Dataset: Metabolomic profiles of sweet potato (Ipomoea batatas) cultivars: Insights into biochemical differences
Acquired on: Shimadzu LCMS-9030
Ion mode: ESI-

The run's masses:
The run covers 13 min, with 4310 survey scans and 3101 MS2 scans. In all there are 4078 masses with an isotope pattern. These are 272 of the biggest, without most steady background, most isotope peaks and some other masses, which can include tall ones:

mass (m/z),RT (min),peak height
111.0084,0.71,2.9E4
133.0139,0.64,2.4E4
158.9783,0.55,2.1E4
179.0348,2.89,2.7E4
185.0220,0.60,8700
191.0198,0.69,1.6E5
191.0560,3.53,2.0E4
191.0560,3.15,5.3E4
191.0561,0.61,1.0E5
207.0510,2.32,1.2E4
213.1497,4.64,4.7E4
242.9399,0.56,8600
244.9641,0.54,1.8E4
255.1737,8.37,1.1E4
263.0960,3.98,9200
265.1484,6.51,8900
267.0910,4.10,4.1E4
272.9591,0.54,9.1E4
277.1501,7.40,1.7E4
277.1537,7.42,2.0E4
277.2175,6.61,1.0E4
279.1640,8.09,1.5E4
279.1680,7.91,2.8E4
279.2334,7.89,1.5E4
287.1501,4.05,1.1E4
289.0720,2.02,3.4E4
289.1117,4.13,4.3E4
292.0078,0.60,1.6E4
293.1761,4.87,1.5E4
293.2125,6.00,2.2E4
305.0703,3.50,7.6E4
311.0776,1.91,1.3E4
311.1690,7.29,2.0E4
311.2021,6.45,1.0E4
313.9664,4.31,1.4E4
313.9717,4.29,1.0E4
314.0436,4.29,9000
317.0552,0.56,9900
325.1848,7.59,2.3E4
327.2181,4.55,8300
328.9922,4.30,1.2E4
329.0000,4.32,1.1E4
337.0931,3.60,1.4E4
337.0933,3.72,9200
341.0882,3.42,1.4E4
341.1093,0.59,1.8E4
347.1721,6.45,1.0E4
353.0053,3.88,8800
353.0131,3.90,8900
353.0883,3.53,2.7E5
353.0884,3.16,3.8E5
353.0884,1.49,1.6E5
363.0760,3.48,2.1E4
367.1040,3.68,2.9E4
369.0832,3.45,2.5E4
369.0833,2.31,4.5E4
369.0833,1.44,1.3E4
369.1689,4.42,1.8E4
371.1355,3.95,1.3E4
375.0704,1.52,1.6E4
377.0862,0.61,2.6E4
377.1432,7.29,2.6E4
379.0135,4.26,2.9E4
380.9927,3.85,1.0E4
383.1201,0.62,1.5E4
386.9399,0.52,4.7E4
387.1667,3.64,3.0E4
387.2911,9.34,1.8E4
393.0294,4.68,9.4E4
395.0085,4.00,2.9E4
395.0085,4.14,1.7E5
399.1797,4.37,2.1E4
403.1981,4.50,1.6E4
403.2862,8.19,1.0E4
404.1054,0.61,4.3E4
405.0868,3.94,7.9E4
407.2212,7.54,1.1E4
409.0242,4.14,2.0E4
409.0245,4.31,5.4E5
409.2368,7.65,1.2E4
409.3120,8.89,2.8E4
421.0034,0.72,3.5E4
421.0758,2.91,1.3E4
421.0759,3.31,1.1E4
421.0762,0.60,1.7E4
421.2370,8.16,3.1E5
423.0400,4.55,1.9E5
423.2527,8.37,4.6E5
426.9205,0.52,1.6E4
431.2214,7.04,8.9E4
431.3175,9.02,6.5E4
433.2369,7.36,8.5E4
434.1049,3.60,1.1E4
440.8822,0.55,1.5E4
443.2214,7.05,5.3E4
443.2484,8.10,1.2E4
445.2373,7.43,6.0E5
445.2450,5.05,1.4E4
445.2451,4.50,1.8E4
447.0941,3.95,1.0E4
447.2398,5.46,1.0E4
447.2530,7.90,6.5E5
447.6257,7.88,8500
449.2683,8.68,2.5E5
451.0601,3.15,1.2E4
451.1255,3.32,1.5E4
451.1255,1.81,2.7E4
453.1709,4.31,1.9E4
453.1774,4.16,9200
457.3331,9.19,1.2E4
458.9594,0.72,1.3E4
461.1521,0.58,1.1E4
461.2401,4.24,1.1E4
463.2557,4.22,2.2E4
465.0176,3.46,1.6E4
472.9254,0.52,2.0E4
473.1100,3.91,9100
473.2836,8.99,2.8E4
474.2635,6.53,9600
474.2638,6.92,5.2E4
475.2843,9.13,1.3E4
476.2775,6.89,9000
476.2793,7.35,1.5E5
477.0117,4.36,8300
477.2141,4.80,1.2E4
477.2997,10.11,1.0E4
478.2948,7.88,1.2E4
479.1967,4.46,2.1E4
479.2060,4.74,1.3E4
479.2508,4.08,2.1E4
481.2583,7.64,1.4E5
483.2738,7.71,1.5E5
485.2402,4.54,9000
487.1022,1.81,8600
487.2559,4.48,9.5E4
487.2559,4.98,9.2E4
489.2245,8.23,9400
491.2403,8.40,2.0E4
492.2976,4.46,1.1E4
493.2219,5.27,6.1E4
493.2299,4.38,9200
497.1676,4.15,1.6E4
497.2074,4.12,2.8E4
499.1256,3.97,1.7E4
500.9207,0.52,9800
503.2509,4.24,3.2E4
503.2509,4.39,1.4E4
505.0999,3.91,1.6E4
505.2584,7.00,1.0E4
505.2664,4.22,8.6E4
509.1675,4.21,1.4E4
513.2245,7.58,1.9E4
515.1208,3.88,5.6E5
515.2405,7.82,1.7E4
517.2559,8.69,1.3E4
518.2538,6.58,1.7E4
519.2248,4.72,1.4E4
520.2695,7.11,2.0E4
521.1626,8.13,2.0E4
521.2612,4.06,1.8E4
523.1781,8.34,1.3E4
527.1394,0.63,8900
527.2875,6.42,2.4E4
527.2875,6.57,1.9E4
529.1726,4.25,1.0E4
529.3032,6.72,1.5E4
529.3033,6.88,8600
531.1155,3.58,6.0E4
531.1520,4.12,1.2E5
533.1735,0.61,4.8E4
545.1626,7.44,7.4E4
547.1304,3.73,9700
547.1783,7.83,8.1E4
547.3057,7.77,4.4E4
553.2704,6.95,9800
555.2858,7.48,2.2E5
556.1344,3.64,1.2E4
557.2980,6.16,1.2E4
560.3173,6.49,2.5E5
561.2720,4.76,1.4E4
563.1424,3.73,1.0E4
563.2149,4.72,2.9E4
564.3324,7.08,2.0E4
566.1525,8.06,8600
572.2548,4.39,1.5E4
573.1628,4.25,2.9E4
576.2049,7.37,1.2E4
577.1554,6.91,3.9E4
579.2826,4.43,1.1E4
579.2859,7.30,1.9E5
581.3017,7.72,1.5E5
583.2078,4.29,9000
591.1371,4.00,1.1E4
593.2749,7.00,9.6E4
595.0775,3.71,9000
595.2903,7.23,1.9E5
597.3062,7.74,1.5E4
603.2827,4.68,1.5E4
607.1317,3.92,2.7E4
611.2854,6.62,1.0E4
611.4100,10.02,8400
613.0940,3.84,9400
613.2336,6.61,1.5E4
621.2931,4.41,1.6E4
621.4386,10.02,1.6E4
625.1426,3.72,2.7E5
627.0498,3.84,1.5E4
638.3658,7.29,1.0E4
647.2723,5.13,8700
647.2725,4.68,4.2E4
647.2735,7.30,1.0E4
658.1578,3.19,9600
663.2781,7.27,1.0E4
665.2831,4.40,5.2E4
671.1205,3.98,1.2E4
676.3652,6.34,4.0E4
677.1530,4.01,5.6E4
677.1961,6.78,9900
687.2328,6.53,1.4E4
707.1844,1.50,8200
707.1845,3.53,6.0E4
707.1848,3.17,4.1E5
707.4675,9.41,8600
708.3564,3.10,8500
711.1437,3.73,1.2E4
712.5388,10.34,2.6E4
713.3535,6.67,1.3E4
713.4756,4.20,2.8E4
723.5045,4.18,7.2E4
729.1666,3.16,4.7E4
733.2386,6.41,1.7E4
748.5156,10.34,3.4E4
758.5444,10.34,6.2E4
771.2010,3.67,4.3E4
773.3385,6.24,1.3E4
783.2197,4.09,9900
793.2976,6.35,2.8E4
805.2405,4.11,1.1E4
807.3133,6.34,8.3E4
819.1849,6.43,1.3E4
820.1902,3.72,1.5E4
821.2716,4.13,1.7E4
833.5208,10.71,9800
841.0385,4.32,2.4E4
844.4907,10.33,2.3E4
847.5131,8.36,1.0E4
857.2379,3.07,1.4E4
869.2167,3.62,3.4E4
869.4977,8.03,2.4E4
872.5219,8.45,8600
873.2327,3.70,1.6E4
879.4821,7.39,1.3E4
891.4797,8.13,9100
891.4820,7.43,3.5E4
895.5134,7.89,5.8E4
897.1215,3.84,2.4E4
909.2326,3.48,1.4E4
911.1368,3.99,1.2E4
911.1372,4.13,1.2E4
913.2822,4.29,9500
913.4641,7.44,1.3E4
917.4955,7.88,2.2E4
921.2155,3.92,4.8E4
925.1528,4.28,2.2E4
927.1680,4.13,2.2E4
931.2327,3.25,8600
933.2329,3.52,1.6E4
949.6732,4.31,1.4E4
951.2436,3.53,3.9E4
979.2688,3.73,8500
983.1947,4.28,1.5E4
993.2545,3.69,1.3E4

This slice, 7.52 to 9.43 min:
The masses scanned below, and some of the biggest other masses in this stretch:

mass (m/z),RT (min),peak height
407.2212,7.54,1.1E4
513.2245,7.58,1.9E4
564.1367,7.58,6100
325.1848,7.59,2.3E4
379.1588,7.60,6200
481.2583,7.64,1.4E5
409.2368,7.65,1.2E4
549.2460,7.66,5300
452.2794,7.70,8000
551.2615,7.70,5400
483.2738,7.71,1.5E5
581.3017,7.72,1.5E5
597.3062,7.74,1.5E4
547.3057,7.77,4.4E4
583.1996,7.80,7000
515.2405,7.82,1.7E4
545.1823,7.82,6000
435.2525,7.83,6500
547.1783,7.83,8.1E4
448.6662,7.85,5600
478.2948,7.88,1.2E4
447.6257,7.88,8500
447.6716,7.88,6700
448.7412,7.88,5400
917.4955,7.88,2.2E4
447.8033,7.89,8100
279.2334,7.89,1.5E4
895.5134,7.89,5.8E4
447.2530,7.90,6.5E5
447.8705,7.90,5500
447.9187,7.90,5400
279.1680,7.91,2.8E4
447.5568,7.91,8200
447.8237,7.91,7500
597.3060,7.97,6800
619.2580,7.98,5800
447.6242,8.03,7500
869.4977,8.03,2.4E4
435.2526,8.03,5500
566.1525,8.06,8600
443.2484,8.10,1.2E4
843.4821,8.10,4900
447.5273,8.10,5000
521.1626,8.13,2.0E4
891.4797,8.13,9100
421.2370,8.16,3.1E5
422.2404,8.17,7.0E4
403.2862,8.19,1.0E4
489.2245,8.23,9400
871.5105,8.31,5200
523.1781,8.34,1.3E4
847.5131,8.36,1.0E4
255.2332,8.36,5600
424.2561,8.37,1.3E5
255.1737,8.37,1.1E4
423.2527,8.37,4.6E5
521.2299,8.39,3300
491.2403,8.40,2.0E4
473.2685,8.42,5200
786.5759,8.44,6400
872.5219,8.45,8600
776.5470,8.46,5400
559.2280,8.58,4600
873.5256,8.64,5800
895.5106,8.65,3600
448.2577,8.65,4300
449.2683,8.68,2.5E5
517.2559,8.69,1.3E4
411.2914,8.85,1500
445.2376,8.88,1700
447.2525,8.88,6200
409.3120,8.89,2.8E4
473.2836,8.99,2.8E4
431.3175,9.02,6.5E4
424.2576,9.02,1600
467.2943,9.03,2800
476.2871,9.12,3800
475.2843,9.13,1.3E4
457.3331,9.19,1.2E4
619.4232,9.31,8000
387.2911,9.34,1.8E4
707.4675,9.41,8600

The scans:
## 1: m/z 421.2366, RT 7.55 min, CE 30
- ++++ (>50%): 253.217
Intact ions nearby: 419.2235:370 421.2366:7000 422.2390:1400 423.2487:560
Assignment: Likely formula C20H39O7P ([M-H]-, ion C20H38O7P-). Class: Glycerophospholipids. A better scan would help confirm this.
Candidates for C20H39O7P [M-H]-, with the chance of each:
- CCCCCCC=CCCCCCCCC(=O)OCC(O)COP(=O)(O)OC (in silico): 0.16
- CCCCCCC=CCCCCCCCC(=O)OC(CO)COP(=O)(O)OC (in silico): 0.03
- something else: 0.81
Peaks:
- 253.217 C16H29O2-

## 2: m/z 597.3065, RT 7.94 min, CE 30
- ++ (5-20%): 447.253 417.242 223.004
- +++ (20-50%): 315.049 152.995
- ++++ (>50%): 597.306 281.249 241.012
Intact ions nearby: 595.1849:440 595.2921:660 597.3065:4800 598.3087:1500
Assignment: Lipid: LPI 18:1 (C27H51O12P, [M-H]-).
Peaks:
- 152.995 C3H6O5P-
- 241.012 C6H10O8P-
- 281.249 C18H33O2-
- 315.049 C9H16O10P-
- 417.242 C21H38O6P-
- 597.306 C27H50O12P- precursor

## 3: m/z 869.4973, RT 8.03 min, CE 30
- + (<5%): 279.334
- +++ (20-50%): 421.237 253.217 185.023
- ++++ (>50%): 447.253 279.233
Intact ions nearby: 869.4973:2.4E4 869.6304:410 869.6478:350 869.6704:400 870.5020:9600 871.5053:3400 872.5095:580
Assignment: Best ion formula, uncertain: C43H79ClO13P-. Another ion of the same compound would help confirm this.
Peaks:
- 253.217 C16H29O2-
- 279.233 C18H31O2-

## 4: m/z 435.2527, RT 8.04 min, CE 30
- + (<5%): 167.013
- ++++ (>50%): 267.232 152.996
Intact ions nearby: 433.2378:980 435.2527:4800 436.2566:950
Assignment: Likely the lipid LPA 18:1 (C21H41O7P, [M-H]-).
Peaks:
- 152.996 C3H6O5P-
- 267.232 C17H31O2-

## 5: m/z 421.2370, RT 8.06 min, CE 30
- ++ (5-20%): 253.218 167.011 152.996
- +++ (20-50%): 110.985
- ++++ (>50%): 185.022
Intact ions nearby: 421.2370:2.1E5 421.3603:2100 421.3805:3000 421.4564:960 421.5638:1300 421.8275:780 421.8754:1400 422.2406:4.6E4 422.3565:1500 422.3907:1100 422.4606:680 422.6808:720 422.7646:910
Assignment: Likely formula C20H39O7P ([M-H]-, ion C20H38O7P-). Class: Glycerophospholipids.
Candidates for C20H39O7P [M-H]-, with the chance of each:
- CCCCCCC=CCCCCCCCC(=O)OCC(O)COP(=O)(O)OC (in silico): 0.17
- something else: 0.83
Peaks:
- 110.985 CH4O4P-
- 152.996 C3H6O5P-
- 167.011 C4H8O5P-
- 185.022 C4H10O6P-
- 253.218 C16H29O2-

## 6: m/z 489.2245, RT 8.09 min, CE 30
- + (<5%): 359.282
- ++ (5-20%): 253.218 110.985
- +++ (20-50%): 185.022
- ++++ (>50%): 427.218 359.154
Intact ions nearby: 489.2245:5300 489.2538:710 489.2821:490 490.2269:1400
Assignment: This mass peaks at the same time as that of scan 1, and the two masses fit one molecule, C20H39O7P, as [M-H]- there and [M-H+HCOONa]- here. The ion is then C21H39NaO9P-.

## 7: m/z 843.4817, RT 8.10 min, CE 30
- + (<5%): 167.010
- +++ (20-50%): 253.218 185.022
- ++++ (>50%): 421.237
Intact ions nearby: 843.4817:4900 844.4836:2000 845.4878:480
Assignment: This mass peaks at the same time as that of scan 1, and the two masses fit one molecule, C20H39O7P, as [M-H]- there and [2M-H]- here. That would make the ion C40H77O14P2-.
Peaks:
- 185.022 C4H10O6P-
- 253.218 C16H29O2-
- 421.237 C27H33O4-

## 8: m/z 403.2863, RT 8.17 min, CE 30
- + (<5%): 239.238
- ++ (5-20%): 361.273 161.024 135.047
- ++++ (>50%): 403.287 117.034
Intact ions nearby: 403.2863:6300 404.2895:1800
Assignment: Likely formula C25H40O4 ([M-H]-, ion C25H39O4-).
Candidates for C25H40O4 [M-H]-, with the chance of each:
- bis(2-ethylhexyl) 2-phenylpropanedioate, CCCCC(CC)COC(=O)C(C(=O)OCC(CC)CCCC)c1ccccc1: 0.12
- hexadecyl 3-(3,5-dihydroxyphenyl)prop-2-enoate, CCCCCCCCCCCCCCCCOC(=O)C=Cc1cc(O)cc(O)c1: 0.10
- something else: 0.78
Peaks:
- 117.034 C8H5O-
- 161.024 C9H5O3-
- 403.287 C25H39O4- precursor

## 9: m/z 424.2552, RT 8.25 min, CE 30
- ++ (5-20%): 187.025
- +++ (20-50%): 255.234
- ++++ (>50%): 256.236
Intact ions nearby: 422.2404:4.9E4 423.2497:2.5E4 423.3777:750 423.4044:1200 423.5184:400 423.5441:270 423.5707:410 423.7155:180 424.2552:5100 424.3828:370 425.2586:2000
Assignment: Best ion formula, uncertain: C20H40O7P-. The selected precursor is its M+1 isotope peak.

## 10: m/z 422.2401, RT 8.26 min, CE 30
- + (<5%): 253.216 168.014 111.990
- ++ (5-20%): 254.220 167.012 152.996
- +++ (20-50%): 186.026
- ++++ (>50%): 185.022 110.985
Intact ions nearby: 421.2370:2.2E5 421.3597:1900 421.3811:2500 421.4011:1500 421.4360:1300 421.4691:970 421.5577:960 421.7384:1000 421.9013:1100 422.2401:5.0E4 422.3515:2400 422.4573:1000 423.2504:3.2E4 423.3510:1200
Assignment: Likely formula C20H39O7P ([M-H]-, ion C20H38O7P-). Class: Glycerophospholipids. The selected precursor is its M+1 isotope peak.

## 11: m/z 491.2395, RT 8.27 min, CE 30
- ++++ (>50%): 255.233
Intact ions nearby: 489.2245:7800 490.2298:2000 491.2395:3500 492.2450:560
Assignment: Best ion formula, uncertain: C21H41NaO9P-. Another ion of the same compound would help confirm this.
Peaks:
- 255.233 C16H31O2-

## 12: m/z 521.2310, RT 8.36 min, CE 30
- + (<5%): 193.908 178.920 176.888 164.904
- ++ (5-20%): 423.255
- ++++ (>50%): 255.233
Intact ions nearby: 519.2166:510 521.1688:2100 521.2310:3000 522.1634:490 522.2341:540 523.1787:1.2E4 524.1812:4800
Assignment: Formula candidates: C27H38O8P- 0.16. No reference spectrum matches.

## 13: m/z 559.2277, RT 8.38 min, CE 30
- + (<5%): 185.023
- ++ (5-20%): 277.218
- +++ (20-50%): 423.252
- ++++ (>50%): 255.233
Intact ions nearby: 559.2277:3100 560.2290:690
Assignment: Formula candidates: C32H35N2O5S- 0.09. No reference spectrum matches.

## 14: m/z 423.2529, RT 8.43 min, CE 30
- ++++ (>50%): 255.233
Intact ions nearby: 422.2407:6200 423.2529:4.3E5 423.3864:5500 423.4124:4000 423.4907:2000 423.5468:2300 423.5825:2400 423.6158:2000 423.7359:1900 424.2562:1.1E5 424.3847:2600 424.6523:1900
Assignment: Likely formula C20H41O7P ([M-H]-, ion C20H40O7P-). Class: Glycerophospholipids.
Candidates for C20H41O7P [M-H]-, with the chance of each:
- CCCCCCCCCCCCCCCC(=O)OCC(O)COP(=O)(O)OC: 0.46
- CCCCCCCCCCCCCCCC(=O)OC(CO)COP(=O)(O)OC (in silico): 0.04
- something else: 0.50
Peaks:
- 255.233 C16H31O2-

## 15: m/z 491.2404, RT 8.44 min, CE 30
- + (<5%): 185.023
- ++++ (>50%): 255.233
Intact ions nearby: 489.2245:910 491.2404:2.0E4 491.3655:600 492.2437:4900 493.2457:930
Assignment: Appears at about the same time as scan 14, and the two masses fit one molecule, C20H41O7P, as [M-H]- there and [M-H+HCOONa]- here. The ion is then C21H41NaO9P-.
Peaks:
- 255.233 C16H31O2-

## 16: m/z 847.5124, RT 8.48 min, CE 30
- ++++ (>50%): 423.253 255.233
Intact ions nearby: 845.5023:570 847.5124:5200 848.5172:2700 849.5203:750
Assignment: Appears at about the same time as scan 14, and the two masses fit one molecule, C20H41O7P, as [M-H]- there and [2M-H]- here. That would make the ion C40H81O14P2-.
Peaks:
- 255.233 C16H31O2-
- 423.253 C27H35O4-

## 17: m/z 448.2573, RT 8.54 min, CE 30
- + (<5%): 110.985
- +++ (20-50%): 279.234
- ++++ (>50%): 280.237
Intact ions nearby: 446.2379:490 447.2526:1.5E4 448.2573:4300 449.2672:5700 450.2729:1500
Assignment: Best ion formula, uncertain: C22H40O7P-. The selected precursor is its M+1 isotope peak.

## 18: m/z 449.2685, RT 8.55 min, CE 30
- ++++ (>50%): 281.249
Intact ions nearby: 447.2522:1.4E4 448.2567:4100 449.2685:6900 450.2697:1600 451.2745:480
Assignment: Likely formula C22H43O7P ([M-H]-, ion C22H42O7P-). Class: Glycerophospholipids. A better scan would help confirm this.
Candidates for C22H43O7P [M-H]-, with the chance of each:
- CCCCCCCCC=CCCCCCCCC(=O)OCC(O)COP(=O)(O)OC: 0.43
- CCCCCCCCC=CCCCCCCCC(=O)OC(CO)COP(=O)(O)OC: 0.15
- (2-methoxy-3-phosphonooxypropyl) (Z)-octadec-9-enoate, CCCCCCCCC=CCCCCCCCC(=O)OCC(COP(=O)(O)O)OC: 0.04
- something else: 0.38
Peaks:
- 281.249 C18H33O2-

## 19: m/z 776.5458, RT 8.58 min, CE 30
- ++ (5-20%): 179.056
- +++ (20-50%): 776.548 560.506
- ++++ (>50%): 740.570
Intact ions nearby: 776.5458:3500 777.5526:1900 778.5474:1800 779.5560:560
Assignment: Best ion formula, uncertain: C42H79ClNO9-. Another ion of the same compound would help confirm this.

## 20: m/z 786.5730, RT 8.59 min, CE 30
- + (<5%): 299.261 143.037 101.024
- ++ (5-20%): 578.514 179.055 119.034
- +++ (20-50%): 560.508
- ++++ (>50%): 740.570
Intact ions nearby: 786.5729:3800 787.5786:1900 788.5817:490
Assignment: Ion formula C43H80NO11-; adduct and structure open.

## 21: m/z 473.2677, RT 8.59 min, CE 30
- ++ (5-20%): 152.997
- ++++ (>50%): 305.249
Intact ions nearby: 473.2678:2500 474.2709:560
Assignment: Best ion formula, uncertain: C22H43NaO7P-. Another ion of the same compound would help confirm this.
Peaks:
- 305.249 C20H33O2-

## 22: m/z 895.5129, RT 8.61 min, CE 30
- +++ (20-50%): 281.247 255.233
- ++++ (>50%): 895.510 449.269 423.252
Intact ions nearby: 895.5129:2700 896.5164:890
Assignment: Likely formula C22H41O7P ([2M-H]-, ion C44H81O14P2-). Another ion of the same compound would help confirm this.
Peaks:
- 255.233 C16H31O2-
- 281.247 C18H33O2-
- 423.252 C20H40O7P-
- 449.269 C29H37O4-
- 895.510 C44H81O14P2- precursor

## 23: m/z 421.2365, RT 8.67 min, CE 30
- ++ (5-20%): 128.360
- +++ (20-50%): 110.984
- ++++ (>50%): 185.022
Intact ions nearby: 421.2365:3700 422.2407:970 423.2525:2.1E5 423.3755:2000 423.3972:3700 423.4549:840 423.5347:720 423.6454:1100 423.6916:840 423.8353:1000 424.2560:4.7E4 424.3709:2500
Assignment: Likely formula C20H39O7P ([M-H]-, ion C20H38O7P-). Class: Glycerophospholipids.
Candidates for C20H39O7P [M-H]-, with the chance of each:
- CCCCCCC=CCCCCCCCC(=O)OCC(O)COP(=O)(O)OC (in silico): 0.14
- something else: 0.86
Peaks:
- 110.984 CH4O4P-
- 185.022 C4H10O6P-

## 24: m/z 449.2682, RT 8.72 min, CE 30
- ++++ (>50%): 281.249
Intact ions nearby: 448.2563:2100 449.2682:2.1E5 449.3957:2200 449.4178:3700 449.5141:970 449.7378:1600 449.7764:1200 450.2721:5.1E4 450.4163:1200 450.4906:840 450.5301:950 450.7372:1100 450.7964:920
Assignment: Likely formula C22H43O7P ([M-H]-, ion C22H42O7P-). Class: Glycerophospholipids.
Candidates for C22H43O7P [M-H]-, with the chance of each:
- CCCCCCCCC=CCCCCCCCC(=O)OCC(O)COP(=O)(O)OC: 0.47
- CCCCCCCCC=CCCCCCCCC(=O)OC(CO)COP(=O)(O)OC: 0.17
- (2-methoxy-3-phosphonooxypropyl) (Z)-octadec-9-enoate, CCCCCCCCC=CCCCCCCCC(=O)OCC(COP(=O)(O)O)OC: 0.04
- something else: 0.32
Peaks:
- 281.249 C18H33O2-

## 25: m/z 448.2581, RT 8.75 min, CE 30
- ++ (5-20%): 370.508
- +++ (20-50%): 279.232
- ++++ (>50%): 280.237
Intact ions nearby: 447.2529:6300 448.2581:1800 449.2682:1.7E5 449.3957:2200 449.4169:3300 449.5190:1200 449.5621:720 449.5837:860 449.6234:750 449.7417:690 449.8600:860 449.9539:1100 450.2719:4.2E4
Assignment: Best ion formula, uncertain: C22H40O7P-. The selected precursor is its M+1 isotope peak.

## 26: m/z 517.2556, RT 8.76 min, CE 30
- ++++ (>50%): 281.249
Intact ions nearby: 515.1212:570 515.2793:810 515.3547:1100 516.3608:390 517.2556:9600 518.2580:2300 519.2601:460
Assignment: This mass peaks at the same time as that of scan 18, and together they fit one molecule, C22H43O7P, as [M-H]- there and [M-H+HCOONa]- here. The ion is then C23H43NaO9P-.
Peaks:
- 281.249 C18H33O2-

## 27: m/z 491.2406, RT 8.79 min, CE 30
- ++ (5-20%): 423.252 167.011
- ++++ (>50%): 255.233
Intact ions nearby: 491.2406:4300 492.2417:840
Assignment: This mass peaks at the same time as that of scan 14, and together they fit one molecule, C20H41O7P, as [M-H]- there and [M-H+HCOONa]- here. That would make the ion C21H41NaO9P-.
Peaks:
- 255.233 C16H31O2-
- 423.252 C20H40O7P- (CHNaO2 lost)

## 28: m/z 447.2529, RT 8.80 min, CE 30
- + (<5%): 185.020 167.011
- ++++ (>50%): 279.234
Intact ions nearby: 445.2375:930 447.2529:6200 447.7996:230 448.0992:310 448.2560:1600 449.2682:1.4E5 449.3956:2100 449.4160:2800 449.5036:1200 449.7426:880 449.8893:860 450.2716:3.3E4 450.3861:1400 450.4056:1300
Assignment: Tentatively CCCCCC=CCC=CCCCCCCCC(=O)OCC(O)COP(=O)(O)OC or a related isomer (C22H41O7P, [M-H]-). Class: Glycerophospholipids.
Peaks:
- 167.011 C4H8O5P-
- 279.234 C18H31O2-

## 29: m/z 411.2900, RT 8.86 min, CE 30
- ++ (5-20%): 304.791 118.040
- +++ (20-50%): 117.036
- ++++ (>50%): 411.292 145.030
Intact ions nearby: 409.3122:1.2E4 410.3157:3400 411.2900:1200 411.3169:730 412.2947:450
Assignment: Likely formula C27H40O3 ([M-H]-, ion C27H39O3-). Class: Cinnamic acids and derivatives. A better scan would help confirm this.
Candidates for C27H40O3 [M-H]-, with the chance of each:
- CC(C)CCCC(C)C1CCC2C(OC(=O)C=Cc3cccc(O)c3)CCCC12C: 0.13
- CC(C)CCCC(C)C1CCC2C(OC(=O)C=Cc3ccc(O)cc3)CCCC12C: 0.06
- CC(C)CCCC(C)C1CCC2C(OC(=O)C=Cc3ccccc3O)CCCC12C: 0.05
- something else: 0.76
Peaks:
- 145.030 C9H5O2-
- 411.292 C27H39O3- precursor

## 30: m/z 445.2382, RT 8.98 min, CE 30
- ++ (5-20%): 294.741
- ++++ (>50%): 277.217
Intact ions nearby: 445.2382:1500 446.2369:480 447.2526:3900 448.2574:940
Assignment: Likely formula C22H39O7P ([M-H]-, ion C22H38O7P-). Class: Glycerophospholipids. A better scan would help confirm this.
Candidates for C22H39O7P [M-H]-, with the chance of each:
- CCC=CCC=CCC=CCCCCCCCC(=O)OCC(O)COP(=O)(O)OC (in silico): 0.11
- CCC=CCC=CCC=CCCCCCCCC(=O)OC(CO)COP(=O)(O)OC (in silico): 0.04
- something else: 0.85
Peaks:
- 277.217 C18H29O2-

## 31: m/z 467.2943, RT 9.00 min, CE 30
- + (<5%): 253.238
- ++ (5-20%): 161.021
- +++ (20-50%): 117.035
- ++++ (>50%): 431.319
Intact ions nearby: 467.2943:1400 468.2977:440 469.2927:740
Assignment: Ion formula C27H44ClO4-; adduct and structure open. Another ion of the same compound would help confirm this.

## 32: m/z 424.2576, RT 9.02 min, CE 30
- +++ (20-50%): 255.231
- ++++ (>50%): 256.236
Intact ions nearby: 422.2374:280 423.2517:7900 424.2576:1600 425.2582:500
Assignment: Best ion formula, uncertain: C20H40O7P-. The selected precursor is its M+1 isotope peak.

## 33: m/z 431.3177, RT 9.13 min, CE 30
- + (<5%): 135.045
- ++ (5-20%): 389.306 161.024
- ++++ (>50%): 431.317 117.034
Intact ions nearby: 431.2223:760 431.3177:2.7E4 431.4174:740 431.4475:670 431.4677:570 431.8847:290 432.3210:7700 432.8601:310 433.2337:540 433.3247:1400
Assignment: Likely formula C27H44O4 ([M-H]-, ion C27H43O4-).
Peaks:
- 117.034 C8H5O-
- 135.045 C8H7O2-
- 161.024 C9H5O3-
- 389.306 C25H41O3- (C2H2O lost)
- 431.317 C27H43O4- precursor

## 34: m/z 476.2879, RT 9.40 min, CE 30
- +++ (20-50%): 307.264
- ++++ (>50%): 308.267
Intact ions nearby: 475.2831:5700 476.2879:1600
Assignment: Best ion formula, uncertain: C24H44O7P-. The selected precursor is its M+1 isotope peak.

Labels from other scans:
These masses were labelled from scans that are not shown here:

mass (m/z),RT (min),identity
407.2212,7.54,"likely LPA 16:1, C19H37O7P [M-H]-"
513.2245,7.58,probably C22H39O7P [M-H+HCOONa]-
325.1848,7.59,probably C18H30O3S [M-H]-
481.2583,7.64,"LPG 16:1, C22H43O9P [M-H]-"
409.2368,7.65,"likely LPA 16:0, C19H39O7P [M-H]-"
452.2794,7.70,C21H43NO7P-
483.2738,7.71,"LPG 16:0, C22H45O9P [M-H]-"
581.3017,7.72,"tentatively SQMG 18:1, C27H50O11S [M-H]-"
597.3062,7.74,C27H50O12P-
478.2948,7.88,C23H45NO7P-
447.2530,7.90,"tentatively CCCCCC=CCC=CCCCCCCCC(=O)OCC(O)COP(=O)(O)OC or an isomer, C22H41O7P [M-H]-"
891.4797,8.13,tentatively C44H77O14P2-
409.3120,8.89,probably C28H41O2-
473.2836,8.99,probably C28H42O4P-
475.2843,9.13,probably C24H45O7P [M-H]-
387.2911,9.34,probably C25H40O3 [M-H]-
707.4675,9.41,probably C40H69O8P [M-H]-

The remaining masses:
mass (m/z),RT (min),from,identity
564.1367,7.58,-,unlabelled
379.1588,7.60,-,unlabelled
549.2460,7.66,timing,probably [M-H+HCOONa]- of the molecule that gives 481.2583 (LPG 16:1)
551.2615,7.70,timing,probably [M-H+HCOONa]- of the molecule that gives 483.2738 (LPG 16:0)
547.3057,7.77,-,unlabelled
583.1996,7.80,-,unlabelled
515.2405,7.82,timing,probably [M-H+HCOONa]- of the molecule that gives 447.2530 (tentatively CCCCCC=CCC=CCCCCCCCC(=O)OCC(O)COP(=O)(O)OC or an isomer)
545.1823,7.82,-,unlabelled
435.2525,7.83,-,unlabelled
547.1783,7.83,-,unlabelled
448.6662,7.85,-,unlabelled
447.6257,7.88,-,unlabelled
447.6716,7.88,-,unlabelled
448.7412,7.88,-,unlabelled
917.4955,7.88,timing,probably [2M+Na-2H]- of the molecule that gives 447.2530 (tentatively CCCCCC=CCC=CCCCCCCCC(=O)OCC(O)COP(=O)(O)OC or an isomer)
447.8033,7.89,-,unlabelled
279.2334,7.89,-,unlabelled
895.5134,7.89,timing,probably [2M-H]- of the molecule that gives 447.2530 (tentatively CCCCCC=CCC=CCCCCCCCC(=O)OCC(O)COP(=O)(O)OC or an isomer)
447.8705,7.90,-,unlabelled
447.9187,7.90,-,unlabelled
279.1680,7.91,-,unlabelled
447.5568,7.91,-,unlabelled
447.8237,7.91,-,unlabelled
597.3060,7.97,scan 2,"LPI 18:1, C27H51O12P [M-H]-"
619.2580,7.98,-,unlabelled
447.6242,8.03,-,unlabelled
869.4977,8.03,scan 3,tentatively C43H79ClO13P-
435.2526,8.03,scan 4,"likely LPA 18:1, C21H41O7P [M-H]-"
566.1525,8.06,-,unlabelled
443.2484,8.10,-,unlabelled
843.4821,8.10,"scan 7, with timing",probably [2M-H]- of the molecule that gives 421.2370 (C20H39O7P)
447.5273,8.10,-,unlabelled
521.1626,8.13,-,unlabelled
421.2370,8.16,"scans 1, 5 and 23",probably C20H39O7P [M-H]-
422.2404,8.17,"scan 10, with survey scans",probably an isotope peak of 421.2370
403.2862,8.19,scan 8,probably C25H40O4 [M-H]-
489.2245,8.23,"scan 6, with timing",probably [M-H+HCOONa]- of the molecule that gives 421.2370 (C20H39O7P)
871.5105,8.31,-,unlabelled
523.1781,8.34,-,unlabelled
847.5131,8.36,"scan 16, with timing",probably [2M-H]- of the molecule that gives 423.2527 (C20H41O7P)
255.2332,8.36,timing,probably an in-source fragment of the molecule that gives 423.2527 (C20H41O7P)
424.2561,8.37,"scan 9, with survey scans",probably an isotope peak of 423.2527
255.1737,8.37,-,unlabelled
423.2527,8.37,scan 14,probably C20H41O7P [M-H]-
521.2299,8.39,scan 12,unlabelled
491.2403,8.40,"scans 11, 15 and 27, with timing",probably [M-H+HCOONa]- of the molecule that gives 423.2527 (C20H41O7P)
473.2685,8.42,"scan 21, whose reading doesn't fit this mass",unlabelled
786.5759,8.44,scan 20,probably C43H80NO11-
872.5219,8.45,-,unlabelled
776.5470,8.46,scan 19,tentatively C42H79ClNO9-
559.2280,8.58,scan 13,unlabelled
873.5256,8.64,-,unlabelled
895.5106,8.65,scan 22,probably C22H41O7P [2M-H]-
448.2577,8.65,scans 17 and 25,perhaps an isotope peak of C22H40O7P-
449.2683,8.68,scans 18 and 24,probably C22H43O7P [M-H]-
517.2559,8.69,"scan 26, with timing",probably [M-H+HCOONa]- of the molecule that gives 449.2683 (C22H43O7P)
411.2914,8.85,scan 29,probably C27H40O3 [M-H]-
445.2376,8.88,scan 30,probably C22H39O7P [M-H]-
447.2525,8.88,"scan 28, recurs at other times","tentatively CCCCCC=CCC=CCCCCCCCC(=O)OCC(O)COP(=O)(O)OC or an isomer, C22H41O7P [M-H]- (perhaps background, or a peak's tail)"
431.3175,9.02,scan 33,probably C27H44O4 [M-H]-
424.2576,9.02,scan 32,perhaps an isotope peak of C20H40O7P-
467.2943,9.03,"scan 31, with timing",probably [M+Cl]- of the molecule that gives 431.3175 (C27H44O4)
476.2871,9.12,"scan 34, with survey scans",probably an isotope peak of 475.2843
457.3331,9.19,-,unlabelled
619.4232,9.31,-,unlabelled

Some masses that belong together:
- At 7.64 min, 2 masses probably come from one molecule, LPG 16:1 (C22H43O9P): 481.2583 [M-H]- and 549.2460 [M-H+HCOONa]-.
- At 7.71 min, 2 masses probably come from one molecule, LPG 16:0 (C22H45O9P): 483.2738 [M-H]- and 551.2615 [M-H+HCOONa]-.
- At 7.90 min, 4 masses probably come from one molecule, tentatively CCCCCC=CCC=CCCCCCCCC(=O)OCC(O)COP(=O)(O)OC or an isomer (C22H41O7P): 447.2530 [M-H]-, 515.2405 [M-H+HCOONa]-, 895.5134 [2M-H]- and 917.4955 [2M+Na-2H]-.
- At 8.16 min, 3 masses probably come from one molecule, C20H39O7P: 421.2370 [M-H]-, 489.2245 [M-H+HCOONa]- and 843.4821 [2M-H]-.
- At 8.37 min, 4 masses probably come from one molecule, C20H41O7P: 423.2527 [M-H]-, 491.2403 [M-H+HCOONa]-, 847.5131 [2M-H]- and 255.2332 fragment.
- At 8.68 min, 2 masses probably come from one molecule, C22H43O7P: 449.2683 [M-H]- and 517.2559 [M-H+HCOONa]-.
- At 9.02 min, 2 masses probably come from one molecule, C27H44O4: 431.3175 [M-H]- and 467.2943 [M+Cl]-.